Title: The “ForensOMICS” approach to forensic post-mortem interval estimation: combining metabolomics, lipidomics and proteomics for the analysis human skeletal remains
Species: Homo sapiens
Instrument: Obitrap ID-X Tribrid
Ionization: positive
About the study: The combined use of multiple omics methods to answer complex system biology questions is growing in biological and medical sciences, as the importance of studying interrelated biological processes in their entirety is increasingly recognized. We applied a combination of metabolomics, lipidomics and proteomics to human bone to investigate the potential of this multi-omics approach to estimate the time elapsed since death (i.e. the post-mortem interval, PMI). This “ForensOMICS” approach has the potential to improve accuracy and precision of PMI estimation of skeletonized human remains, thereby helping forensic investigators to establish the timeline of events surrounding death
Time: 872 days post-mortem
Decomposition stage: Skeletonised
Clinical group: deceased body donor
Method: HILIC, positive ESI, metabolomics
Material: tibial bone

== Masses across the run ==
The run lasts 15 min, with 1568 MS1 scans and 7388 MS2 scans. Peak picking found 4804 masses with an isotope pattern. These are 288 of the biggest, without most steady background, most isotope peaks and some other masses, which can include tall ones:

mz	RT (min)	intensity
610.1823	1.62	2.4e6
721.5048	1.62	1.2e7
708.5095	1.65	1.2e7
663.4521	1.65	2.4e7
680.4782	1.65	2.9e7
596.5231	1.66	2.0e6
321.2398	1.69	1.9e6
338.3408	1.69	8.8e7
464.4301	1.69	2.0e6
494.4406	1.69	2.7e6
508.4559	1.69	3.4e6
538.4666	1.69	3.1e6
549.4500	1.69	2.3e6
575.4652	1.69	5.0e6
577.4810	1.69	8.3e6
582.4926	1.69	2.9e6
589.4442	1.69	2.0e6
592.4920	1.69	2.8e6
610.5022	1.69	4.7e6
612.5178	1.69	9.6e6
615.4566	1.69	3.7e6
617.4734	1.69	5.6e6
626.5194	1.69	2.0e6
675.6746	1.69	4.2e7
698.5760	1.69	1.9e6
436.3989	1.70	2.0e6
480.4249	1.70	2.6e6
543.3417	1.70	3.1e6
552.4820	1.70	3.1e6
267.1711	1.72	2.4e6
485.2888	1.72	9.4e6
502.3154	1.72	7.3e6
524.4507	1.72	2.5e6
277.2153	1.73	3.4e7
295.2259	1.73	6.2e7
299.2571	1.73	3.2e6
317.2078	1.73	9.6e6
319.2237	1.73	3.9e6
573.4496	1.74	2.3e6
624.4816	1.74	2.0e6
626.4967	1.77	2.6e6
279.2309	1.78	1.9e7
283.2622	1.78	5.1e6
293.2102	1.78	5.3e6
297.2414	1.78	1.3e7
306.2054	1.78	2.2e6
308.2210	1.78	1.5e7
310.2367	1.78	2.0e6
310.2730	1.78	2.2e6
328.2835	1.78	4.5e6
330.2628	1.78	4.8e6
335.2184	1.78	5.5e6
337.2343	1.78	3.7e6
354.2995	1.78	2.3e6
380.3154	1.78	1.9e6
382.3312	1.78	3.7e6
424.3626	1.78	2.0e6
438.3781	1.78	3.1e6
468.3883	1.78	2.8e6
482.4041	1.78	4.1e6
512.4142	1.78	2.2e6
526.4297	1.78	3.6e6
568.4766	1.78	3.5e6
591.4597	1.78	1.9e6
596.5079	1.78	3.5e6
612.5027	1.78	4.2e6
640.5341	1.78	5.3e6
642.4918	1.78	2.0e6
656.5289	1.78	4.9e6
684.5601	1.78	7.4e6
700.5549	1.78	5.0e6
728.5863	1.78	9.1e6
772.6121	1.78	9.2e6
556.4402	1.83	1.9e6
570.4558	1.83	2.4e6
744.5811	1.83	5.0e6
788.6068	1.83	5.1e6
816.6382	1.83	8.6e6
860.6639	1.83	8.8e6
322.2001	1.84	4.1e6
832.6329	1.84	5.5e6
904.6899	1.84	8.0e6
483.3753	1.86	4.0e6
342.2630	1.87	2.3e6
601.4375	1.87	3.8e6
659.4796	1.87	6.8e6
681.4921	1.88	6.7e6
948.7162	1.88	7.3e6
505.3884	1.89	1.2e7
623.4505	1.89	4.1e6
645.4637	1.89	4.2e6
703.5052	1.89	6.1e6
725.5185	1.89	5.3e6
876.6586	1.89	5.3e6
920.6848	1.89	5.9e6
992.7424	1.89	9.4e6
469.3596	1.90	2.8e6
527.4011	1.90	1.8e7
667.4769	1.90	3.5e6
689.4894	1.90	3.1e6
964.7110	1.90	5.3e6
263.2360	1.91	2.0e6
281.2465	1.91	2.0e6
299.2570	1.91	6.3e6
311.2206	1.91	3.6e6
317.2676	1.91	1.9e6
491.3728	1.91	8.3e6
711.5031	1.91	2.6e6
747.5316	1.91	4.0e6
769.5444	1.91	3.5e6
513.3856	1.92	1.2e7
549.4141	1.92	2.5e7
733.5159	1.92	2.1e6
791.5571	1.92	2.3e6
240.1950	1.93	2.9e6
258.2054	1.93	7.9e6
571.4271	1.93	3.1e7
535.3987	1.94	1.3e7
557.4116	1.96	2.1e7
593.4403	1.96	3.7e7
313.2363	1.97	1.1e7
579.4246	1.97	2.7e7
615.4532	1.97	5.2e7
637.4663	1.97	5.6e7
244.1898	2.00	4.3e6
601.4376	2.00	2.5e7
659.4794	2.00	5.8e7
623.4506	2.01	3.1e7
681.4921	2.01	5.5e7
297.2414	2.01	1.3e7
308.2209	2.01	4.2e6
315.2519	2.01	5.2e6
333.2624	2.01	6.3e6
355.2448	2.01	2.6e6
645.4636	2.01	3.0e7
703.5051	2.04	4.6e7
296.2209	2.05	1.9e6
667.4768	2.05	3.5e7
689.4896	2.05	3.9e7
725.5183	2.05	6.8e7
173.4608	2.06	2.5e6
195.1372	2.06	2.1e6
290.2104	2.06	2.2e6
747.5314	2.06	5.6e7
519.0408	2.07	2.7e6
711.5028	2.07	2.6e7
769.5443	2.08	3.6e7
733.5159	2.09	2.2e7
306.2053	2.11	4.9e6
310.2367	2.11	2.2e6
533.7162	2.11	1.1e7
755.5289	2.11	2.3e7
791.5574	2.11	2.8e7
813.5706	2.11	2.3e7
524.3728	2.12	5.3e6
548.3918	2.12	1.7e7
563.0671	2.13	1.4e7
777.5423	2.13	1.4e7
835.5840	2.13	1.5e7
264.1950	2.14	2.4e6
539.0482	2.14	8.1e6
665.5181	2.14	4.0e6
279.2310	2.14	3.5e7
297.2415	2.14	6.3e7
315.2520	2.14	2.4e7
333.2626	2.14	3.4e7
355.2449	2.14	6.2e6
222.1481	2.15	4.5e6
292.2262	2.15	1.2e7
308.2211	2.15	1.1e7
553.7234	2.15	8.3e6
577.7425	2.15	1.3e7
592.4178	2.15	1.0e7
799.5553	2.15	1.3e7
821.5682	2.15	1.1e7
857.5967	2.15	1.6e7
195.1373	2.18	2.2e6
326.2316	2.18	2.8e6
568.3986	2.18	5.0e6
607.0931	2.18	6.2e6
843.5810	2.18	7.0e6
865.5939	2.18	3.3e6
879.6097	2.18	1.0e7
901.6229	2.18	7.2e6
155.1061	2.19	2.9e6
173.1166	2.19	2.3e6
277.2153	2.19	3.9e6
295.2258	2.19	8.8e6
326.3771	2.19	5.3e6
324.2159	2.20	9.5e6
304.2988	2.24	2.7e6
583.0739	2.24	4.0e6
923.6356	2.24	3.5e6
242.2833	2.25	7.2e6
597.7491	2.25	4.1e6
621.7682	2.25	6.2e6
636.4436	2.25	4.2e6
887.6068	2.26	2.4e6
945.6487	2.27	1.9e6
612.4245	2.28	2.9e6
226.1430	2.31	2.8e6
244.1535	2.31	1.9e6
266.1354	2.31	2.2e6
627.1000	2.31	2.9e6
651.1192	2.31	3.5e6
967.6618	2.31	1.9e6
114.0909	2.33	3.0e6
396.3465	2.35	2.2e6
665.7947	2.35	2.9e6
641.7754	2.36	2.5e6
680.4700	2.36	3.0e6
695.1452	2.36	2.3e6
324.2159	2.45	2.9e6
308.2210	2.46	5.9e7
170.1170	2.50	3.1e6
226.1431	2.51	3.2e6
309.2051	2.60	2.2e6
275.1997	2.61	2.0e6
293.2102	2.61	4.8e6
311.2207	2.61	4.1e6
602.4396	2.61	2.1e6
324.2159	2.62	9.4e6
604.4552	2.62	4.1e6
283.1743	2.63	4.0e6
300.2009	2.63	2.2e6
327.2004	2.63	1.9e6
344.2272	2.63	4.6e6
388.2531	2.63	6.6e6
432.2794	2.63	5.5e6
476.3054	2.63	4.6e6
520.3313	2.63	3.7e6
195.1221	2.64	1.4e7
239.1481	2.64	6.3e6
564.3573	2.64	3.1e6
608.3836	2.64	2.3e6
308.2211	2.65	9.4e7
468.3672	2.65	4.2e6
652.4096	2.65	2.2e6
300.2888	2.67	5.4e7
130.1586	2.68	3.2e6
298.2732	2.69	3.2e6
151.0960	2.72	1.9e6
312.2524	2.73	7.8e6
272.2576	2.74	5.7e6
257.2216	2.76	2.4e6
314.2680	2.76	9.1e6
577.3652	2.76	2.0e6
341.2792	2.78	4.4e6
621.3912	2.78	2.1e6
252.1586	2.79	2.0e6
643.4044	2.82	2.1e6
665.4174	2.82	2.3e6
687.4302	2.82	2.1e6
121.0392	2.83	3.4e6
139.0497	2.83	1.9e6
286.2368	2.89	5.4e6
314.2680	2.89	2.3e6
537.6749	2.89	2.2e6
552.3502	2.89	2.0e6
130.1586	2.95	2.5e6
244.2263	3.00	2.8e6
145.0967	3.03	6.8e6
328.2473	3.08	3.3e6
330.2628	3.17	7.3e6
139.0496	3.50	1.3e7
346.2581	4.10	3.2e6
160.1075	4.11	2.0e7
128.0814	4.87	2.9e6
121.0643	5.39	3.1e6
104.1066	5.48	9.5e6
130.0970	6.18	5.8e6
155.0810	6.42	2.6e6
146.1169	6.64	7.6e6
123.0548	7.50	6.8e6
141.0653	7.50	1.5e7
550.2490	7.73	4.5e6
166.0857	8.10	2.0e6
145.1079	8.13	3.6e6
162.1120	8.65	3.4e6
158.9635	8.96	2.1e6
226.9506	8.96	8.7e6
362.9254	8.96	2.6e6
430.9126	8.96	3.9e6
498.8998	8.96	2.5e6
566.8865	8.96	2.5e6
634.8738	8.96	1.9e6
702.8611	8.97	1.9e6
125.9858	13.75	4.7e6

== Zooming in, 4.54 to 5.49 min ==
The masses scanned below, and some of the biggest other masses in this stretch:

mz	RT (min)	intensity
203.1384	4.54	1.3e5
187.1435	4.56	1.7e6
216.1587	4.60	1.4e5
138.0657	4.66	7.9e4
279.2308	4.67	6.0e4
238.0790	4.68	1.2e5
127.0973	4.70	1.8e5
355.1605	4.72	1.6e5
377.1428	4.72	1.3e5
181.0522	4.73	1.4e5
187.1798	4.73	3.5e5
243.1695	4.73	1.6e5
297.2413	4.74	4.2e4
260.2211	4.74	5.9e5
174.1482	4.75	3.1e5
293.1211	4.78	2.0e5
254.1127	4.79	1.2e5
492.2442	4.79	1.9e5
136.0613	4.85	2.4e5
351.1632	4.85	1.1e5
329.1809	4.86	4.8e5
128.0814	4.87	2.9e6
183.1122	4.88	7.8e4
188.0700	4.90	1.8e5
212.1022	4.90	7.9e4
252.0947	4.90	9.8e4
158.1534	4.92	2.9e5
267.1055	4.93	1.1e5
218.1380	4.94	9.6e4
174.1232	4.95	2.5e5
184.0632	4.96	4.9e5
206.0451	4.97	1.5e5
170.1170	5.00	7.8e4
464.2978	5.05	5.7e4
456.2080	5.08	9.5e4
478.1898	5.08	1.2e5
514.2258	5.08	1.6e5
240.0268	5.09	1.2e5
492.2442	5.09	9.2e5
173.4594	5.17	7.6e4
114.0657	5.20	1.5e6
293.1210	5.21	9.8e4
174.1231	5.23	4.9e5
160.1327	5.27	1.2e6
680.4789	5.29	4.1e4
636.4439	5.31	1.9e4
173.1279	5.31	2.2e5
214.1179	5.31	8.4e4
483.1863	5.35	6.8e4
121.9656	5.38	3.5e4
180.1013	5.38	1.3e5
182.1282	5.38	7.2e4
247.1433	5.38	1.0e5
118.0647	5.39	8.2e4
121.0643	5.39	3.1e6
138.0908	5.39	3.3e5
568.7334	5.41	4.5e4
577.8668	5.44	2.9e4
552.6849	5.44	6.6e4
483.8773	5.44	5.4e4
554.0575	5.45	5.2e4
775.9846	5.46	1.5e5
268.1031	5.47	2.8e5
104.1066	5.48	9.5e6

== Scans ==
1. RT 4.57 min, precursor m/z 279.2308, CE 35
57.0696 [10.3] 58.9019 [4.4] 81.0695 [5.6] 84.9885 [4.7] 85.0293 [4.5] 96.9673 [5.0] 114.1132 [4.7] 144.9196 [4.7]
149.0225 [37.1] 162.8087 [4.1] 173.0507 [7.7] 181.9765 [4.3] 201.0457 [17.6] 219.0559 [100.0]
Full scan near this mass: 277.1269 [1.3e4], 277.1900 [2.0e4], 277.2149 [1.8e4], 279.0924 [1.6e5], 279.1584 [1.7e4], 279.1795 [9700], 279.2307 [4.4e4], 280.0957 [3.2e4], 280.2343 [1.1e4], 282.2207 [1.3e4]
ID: Tentative composition C18H31O2+. This ion alone may not settle the call. Some main peaks are unassigned, so the spectrum may be mixed. The spectrum may be mixed.

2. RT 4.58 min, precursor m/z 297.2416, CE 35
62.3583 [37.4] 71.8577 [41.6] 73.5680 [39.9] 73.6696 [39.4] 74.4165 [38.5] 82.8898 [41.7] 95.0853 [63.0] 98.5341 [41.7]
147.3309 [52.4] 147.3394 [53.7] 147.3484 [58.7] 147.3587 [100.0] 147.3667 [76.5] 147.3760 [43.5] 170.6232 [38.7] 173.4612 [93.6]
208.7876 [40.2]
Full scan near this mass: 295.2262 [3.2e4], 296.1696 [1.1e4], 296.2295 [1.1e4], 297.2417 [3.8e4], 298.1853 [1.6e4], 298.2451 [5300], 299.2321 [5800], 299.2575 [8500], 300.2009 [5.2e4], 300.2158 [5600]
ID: Tentative composition C18H33O3+. Some main peaks are unassigned, so the spectrum may be mixed.

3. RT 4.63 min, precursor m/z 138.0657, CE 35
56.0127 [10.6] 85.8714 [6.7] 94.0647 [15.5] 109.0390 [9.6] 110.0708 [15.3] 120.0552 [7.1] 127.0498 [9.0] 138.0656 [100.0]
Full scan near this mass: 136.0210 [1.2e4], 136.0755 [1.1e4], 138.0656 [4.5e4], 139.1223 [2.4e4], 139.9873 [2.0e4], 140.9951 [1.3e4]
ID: Ion C6H8N3O+, likely [M+H]+ of C6H7N3O; structure open. Estimated probability 0.74.
Peaks: 138.0656: C6H8N3O+ precursor | 120.0552: C6H6N3+ loss of H2O | 110.0708: C5H8N3+ loss of CO | 109.0390: C5H5N2O+ loss of CH3N | 56.0127: C2H2NO+ loss of C4H6N2

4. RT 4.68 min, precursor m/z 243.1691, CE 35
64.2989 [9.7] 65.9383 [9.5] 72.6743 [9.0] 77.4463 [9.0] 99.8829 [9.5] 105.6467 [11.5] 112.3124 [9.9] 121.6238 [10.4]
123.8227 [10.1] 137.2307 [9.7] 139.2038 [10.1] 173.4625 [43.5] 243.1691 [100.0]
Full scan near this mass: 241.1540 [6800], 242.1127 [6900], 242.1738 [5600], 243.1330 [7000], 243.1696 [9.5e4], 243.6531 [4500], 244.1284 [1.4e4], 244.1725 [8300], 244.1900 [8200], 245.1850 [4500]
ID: Tentative composition C12H23N2O3+. A better scan would help confirm this.

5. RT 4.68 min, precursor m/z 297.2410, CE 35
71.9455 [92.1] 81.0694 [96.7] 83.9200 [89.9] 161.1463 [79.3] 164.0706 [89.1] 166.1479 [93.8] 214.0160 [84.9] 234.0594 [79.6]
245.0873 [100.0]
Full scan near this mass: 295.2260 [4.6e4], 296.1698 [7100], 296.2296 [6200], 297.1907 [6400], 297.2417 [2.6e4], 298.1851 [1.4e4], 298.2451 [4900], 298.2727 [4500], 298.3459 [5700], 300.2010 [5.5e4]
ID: Tentative composition C18H33O3+. A better scan would help confirm this. Some main peaks are unassigned, so the spectrum may be mixed.

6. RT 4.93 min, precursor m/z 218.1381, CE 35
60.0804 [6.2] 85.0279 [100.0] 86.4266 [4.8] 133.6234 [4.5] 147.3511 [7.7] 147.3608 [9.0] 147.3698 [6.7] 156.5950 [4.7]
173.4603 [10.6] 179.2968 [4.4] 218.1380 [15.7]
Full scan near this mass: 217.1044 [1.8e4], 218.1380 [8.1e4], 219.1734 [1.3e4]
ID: Composition C10H20NO4+; not identified further. Estimated probability 1.00.
Peaks: 218.1380: C10H20NO4+ precursor | 85.0279: C4H5O2+ | 60.0804: C3H10N+

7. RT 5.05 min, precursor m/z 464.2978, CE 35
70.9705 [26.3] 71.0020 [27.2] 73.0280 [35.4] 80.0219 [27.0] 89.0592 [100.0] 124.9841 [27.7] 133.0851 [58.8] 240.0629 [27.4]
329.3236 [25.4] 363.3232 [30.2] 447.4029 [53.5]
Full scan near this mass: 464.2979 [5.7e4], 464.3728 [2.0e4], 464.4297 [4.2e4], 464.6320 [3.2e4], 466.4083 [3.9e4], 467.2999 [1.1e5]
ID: Tentative composition C26H42NO6+. A better scan would help confirm this. The spectrum may be mixed.

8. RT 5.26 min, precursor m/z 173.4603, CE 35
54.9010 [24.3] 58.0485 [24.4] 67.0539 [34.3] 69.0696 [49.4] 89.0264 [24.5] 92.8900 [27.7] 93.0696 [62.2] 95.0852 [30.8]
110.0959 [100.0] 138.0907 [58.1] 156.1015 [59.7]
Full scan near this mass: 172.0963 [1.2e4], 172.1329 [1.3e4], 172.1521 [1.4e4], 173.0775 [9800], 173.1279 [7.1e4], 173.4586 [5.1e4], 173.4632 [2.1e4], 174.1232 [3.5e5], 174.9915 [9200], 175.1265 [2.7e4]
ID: Unassigned. The spectrum may be mixed.

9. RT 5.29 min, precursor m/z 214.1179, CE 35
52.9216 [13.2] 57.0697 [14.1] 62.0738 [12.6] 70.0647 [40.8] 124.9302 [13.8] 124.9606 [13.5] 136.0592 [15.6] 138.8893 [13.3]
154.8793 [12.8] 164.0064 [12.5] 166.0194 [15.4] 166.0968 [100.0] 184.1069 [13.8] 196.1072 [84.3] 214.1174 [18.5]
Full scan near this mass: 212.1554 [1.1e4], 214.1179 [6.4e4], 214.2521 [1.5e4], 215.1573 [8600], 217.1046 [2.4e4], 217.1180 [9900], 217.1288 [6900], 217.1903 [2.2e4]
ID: Composition C9H16N3O3+; not identified further. A better scan would help confirm this. Estimated probability 0.96.
Peaks: 214.1174: C9H16N3O3+ precursor | 196.1072: C9H14N3O2+ loss of H2O | 184.1069: C8H14N3O2+ loss of CH2O | 166.0968: C8H12N3O+ loss of CH4O2 | 70.0647: C4H8N+ | 57.0697: C4H9+
Ranked candidates for C9H15N3O3 [M+H]+: Cc1nc(NCC(C)(O)CO)cc(=O)[nH]1 (11%) | none of these (89%)

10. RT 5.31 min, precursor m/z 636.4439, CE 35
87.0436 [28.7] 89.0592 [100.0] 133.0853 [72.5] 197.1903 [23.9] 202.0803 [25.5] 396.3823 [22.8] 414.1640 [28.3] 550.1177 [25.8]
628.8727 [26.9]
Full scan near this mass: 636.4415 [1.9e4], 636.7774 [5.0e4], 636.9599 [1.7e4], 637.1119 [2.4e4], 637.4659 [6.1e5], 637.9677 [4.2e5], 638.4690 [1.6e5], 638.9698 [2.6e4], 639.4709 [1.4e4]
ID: Tentative composition C36H62NO8+. A better scan would help confirm this. Estimated probability 0.77. The spectrum may be mixed.
Peaks: 396.3823: C25H50NO2+ | 87.0436: C4H7O2+

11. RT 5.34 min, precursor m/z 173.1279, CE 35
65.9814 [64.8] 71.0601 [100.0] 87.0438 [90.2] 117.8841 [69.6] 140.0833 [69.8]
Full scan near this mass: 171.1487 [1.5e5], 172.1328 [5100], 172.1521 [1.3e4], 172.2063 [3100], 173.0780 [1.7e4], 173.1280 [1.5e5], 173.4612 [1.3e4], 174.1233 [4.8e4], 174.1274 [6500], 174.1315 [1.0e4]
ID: Tentative composition C8H17N2O2+. Estimated probability 0.75.
Peaks: 87.0438: C4H7O2+ loss of C4H10N2 | 71.0601: C3H7N2+

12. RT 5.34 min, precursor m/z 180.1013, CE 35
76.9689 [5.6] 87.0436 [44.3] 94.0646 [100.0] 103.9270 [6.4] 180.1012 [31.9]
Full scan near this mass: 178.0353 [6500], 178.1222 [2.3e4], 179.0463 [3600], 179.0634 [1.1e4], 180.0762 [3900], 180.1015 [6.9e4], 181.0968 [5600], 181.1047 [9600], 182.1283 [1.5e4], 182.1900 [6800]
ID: Ion C10H14NO2+, likely [M+H]+ of C10H13NO2; structure open. Estimated probability 0.71.
Peaks: 180.1012: C10H14NO2+ precursor | 94.0646: C6H8N+ loss of C4H6O2 | 87.0436: C4H7O2+ loss of C6H7N
Ranked candidates for C10H14NO2 [M]+: 2-(4-methylpyridin-1-ium-1-yl)ethyl acetate, CC(=O)OCC[n+]1ccc(C)cc1 (14%) | none of these (86%)

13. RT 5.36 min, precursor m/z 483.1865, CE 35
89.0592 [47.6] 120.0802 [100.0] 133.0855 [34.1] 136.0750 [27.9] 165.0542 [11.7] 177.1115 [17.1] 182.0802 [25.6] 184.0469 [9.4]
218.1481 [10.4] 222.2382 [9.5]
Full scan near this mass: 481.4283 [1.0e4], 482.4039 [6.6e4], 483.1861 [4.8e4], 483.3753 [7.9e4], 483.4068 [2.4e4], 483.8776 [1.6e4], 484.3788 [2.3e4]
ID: Unknown. The spectrum may be mixed.

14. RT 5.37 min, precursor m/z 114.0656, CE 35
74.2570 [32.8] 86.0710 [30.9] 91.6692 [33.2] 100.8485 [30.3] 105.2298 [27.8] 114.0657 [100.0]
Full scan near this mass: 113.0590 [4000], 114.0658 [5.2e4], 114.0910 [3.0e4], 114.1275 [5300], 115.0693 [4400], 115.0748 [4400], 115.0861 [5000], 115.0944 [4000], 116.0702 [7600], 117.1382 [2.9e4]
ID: Composition C4H8N3O+; not identified further. A better scan would help confirm this.

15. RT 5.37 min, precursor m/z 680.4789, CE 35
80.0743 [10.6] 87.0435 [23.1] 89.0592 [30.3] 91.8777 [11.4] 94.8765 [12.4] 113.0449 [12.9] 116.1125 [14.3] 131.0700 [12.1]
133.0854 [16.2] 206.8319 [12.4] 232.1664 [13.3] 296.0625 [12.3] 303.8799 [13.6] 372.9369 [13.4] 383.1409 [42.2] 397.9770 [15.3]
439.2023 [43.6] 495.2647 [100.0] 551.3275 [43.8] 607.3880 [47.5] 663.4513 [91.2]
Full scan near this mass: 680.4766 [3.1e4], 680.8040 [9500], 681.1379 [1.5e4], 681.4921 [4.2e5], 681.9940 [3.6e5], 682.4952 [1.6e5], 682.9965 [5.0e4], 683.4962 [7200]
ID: Ion C42H67NO4P+, likely [M+NH4]+ of C42H63O4P; structure open. Estimated probability 0.84.
Peaks: 663.4513: C42H64O4P+ loss of NH3 | 607.3880: C38H56O4P+ loss of C4H11N | 551.3275: C34H48O4P+ | 495.2647: C30H40O4P+ | 439.2023: C26H32O4P+

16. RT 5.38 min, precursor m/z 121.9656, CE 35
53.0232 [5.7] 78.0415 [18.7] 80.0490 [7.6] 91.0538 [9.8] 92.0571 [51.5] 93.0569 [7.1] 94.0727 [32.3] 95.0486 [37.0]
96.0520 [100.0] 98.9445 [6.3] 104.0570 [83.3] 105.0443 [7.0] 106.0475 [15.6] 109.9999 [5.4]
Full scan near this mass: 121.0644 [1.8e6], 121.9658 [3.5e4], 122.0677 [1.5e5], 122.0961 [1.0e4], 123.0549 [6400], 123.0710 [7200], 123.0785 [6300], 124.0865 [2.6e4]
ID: Unknown. The spectrum may be mixed.

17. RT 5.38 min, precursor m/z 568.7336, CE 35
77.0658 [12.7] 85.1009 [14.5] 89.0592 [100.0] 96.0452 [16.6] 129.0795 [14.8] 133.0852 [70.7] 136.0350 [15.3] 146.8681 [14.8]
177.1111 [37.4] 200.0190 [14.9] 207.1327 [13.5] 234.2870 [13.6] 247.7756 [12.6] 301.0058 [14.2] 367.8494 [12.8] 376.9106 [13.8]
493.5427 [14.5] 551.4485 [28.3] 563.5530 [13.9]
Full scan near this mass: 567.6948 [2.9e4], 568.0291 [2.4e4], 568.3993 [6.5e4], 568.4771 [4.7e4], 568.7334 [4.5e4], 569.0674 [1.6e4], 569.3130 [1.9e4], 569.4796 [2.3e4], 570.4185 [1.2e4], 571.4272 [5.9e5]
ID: Unassigned. The spectrum may be mixed.

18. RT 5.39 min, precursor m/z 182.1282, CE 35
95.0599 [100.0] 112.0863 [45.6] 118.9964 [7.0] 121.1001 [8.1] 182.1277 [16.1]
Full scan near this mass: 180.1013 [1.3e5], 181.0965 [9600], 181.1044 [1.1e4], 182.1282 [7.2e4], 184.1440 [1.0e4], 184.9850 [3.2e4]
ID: [M+H]+ of C9H15N3O; best candidate, uncertain: histamine-C4:0, CCCC(=O)NCCc1ncc[nH]1. Estimated probability 0.51.
Peaks: 182.1277: C9H16N3O+ precursor | 112.0863: C5H10N3+ loss of C4H6O | 95.0599: C5H7N2+ loss of C4H9NO
Ranked candidates for C9H15N3O [M+H]+: histamine-C4:0, CCCC(=O)NCCc1ncc[nH]1 (51%) | N-[2-(1H-imidazol-2-yl)ethyl]-2-methylpropanamide, CC(C)C(=O)NCCc1ncc[nH]1 (4%) | none of these (45%)

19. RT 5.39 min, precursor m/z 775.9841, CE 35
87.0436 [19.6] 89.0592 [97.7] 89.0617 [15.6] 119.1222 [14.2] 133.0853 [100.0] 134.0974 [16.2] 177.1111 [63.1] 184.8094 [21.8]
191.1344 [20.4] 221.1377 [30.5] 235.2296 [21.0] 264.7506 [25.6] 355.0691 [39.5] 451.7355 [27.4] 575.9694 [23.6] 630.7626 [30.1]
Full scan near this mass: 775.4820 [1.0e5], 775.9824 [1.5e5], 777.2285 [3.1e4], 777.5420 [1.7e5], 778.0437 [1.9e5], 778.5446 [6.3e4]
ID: Unknown.

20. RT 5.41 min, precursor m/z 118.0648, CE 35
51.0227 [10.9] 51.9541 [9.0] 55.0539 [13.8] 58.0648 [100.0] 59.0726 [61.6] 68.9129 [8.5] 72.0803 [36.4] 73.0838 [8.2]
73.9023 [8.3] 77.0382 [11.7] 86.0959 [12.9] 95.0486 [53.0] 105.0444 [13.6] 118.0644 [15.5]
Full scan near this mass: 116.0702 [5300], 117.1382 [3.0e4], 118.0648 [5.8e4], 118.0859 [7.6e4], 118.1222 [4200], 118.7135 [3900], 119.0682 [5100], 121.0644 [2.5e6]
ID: Composition C8H8N+; not identified further. The spectrum may be mixed.

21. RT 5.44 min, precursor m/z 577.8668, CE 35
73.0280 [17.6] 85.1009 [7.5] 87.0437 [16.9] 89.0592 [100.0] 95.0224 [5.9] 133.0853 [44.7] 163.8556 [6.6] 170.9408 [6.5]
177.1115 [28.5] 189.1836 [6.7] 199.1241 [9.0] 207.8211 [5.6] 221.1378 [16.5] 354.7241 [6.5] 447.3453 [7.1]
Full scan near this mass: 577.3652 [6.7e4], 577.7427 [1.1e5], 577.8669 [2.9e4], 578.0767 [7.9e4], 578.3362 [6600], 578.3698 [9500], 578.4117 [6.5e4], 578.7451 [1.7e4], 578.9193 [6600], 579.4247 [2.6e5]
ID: Not annotated. The spectrum may be mixed.

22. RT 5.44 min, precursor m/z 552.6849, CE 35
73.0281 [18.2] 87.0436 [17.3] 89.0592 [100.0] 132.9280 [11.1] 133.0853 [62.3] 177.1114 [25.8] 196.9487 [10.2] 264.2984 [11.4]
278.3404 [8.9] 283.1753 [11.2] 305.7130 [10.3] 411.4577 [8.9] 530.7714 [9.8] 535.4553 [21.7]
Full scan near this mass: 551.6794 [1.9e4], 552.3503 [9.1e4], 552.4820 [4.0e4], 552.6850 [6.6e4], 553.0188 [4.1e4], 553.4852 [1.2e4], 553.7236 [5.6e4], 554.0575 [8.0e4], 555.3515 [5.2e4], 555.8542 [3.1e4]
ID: Unassigned. The spectrum may be mixed.

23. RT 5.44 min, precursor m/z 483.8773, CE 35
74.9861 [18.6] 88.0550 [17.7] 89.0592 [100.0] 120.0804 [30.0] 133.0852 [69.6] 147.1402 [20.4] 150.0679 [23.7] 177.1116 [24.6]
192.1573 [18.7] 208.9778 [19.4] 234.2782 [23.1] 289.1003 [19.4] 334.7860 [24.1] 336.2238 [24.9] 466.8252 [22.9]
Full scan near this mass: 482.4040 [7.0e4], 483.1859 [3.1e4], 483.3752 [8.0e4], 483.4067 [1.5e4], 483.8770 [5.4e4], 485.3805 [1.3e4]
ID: Unknown. The spectrum may be mixed.

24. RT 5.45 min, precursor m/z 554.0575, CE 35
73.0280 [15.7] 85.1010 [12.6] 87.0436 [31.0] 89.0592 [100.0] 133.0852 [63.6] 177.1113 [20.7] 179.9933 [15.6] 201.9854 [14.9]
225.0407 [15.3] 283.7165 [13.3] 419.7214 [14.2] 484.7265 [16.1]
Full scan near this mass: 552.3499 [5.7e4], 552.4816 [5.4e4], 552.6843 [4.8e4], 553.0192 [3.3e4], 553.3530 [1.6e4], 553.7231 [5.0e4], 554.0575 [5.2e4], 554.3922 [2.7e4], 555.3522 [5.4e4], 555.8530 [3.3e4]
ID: Not annotated. The spectrum may be mixed.

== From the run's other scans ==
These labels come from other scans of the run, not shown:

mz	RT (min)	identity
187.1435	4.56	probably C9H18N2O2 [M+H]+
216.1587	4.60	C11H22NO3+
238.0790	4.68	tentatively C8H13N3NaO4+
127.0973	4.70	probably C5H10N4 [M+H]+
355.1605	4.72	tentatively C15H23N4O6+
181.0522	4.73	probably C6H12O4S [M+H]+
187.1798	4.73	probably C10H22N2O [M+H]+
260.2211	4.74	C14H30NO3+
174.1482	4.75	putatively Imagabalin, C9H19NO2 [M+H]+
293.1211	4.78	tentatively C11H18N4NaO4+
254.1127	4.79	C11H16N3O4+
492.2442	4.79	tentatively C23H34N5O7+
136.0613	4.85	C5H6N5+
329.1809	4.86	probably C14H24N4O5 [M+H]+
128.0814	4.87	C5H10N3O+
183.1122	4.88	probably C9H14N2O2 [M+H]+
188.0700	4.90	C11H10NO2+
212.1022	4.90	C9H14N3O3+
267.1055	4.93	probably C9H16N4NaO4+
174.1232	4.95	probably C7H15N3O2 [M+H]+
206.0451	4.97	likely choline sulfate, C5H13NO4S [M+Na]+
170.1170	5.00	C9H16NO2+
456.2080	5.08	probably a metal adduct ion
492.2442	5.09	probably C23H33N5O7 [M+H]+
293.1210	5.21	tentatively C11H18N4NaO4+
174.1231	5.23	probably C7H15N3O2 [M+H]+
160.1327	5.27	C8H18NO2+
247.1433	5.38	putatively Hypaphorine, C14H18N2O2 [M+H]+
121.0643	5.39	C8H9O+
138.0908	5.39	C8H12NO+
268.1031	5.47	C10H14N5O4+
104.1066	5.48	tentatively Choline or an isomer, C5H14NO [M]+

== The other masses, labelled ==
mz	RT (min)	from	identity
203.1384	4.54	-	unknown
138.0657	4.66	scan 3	probably C6H7N3O [M+H]+
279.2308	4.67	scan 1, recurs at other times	tentatively C18H31O2+ (the spectrum may be mixed) (perhaps background, or a peak's tail)
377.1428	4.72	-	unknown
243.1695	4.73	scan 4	tentatively C12H23N2O3+
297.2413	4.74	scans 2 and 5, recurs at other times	tentatively C18H33O3+ (the spectrum may be mixed) (perhaps background, or a peak's tail)
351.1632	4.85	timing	probably [M+Na]+ of the molecule that gives 329.1809 (C14H24N4O5)
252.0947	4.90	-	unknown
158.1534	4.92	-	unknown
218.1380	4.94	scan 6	C10H20NO4+
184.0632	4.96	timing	probably [M+H]+ of the molecule that gives 206.0451 (likely choline sulfate)
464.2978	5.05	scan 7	tentatively C26H42NO6+ (the spectrum may be mixed)
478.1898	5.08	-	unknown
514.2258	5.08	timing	probably [M+Na]+ of the molecule that gives 492.2442 (C23H33N5O7)
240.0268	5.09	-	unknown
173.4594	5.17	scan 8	unknown
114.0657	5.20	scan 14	probably C4H8N3O+
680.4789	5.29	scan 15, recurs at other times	probably C42H63O4P [M+NH4]+ (perhaps background, or a peak's tail)
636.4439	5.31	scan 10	tentatively C36H62NO8+ (the spectrum may be mixed)
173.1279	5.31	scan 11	tentatively C8H17N2O2+
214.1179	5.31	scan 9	probably C9H16N3O3+
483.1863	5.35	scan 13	unknown
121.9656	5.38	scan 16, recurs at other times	unknown (perhaps background, or a peak's tail)
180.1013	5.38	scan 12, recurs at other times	probably C10H13NO2 [M+H]+ (perhaps background, or a peak's tail)
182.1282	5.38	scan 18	tentatively histamine-C4:0, C9H15N3O [M+H]+
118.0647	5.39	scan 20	probably C8H8N+ (the spectrum may be mixed)
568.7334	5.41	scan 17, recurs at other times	unknown (perhaps background, or a peak's tail)
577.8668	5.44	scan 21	unknown
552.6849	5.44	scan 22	unknown
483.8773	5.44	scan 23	unknown
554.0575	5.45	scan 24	unknown
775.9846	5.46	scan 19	unknown

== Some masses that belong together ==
- At 4.86 min, 2 masses probably come from one molecule, C14H24N4O5: 329.1809 [M+H]+ and 351.1632 [M+Na]+.
- At 4.97 min, 2 masses probably come from one molecule, likely choline sulfate (C5H13NO4S): 206.0451 [M+Na]+ and 184.0632 [M+H]+.
- At 5.09 min, 2 masses probably come from one molecule, C23H33N5O7: 492.2442 [M+H]+ and 514.2258 [M+Na]+.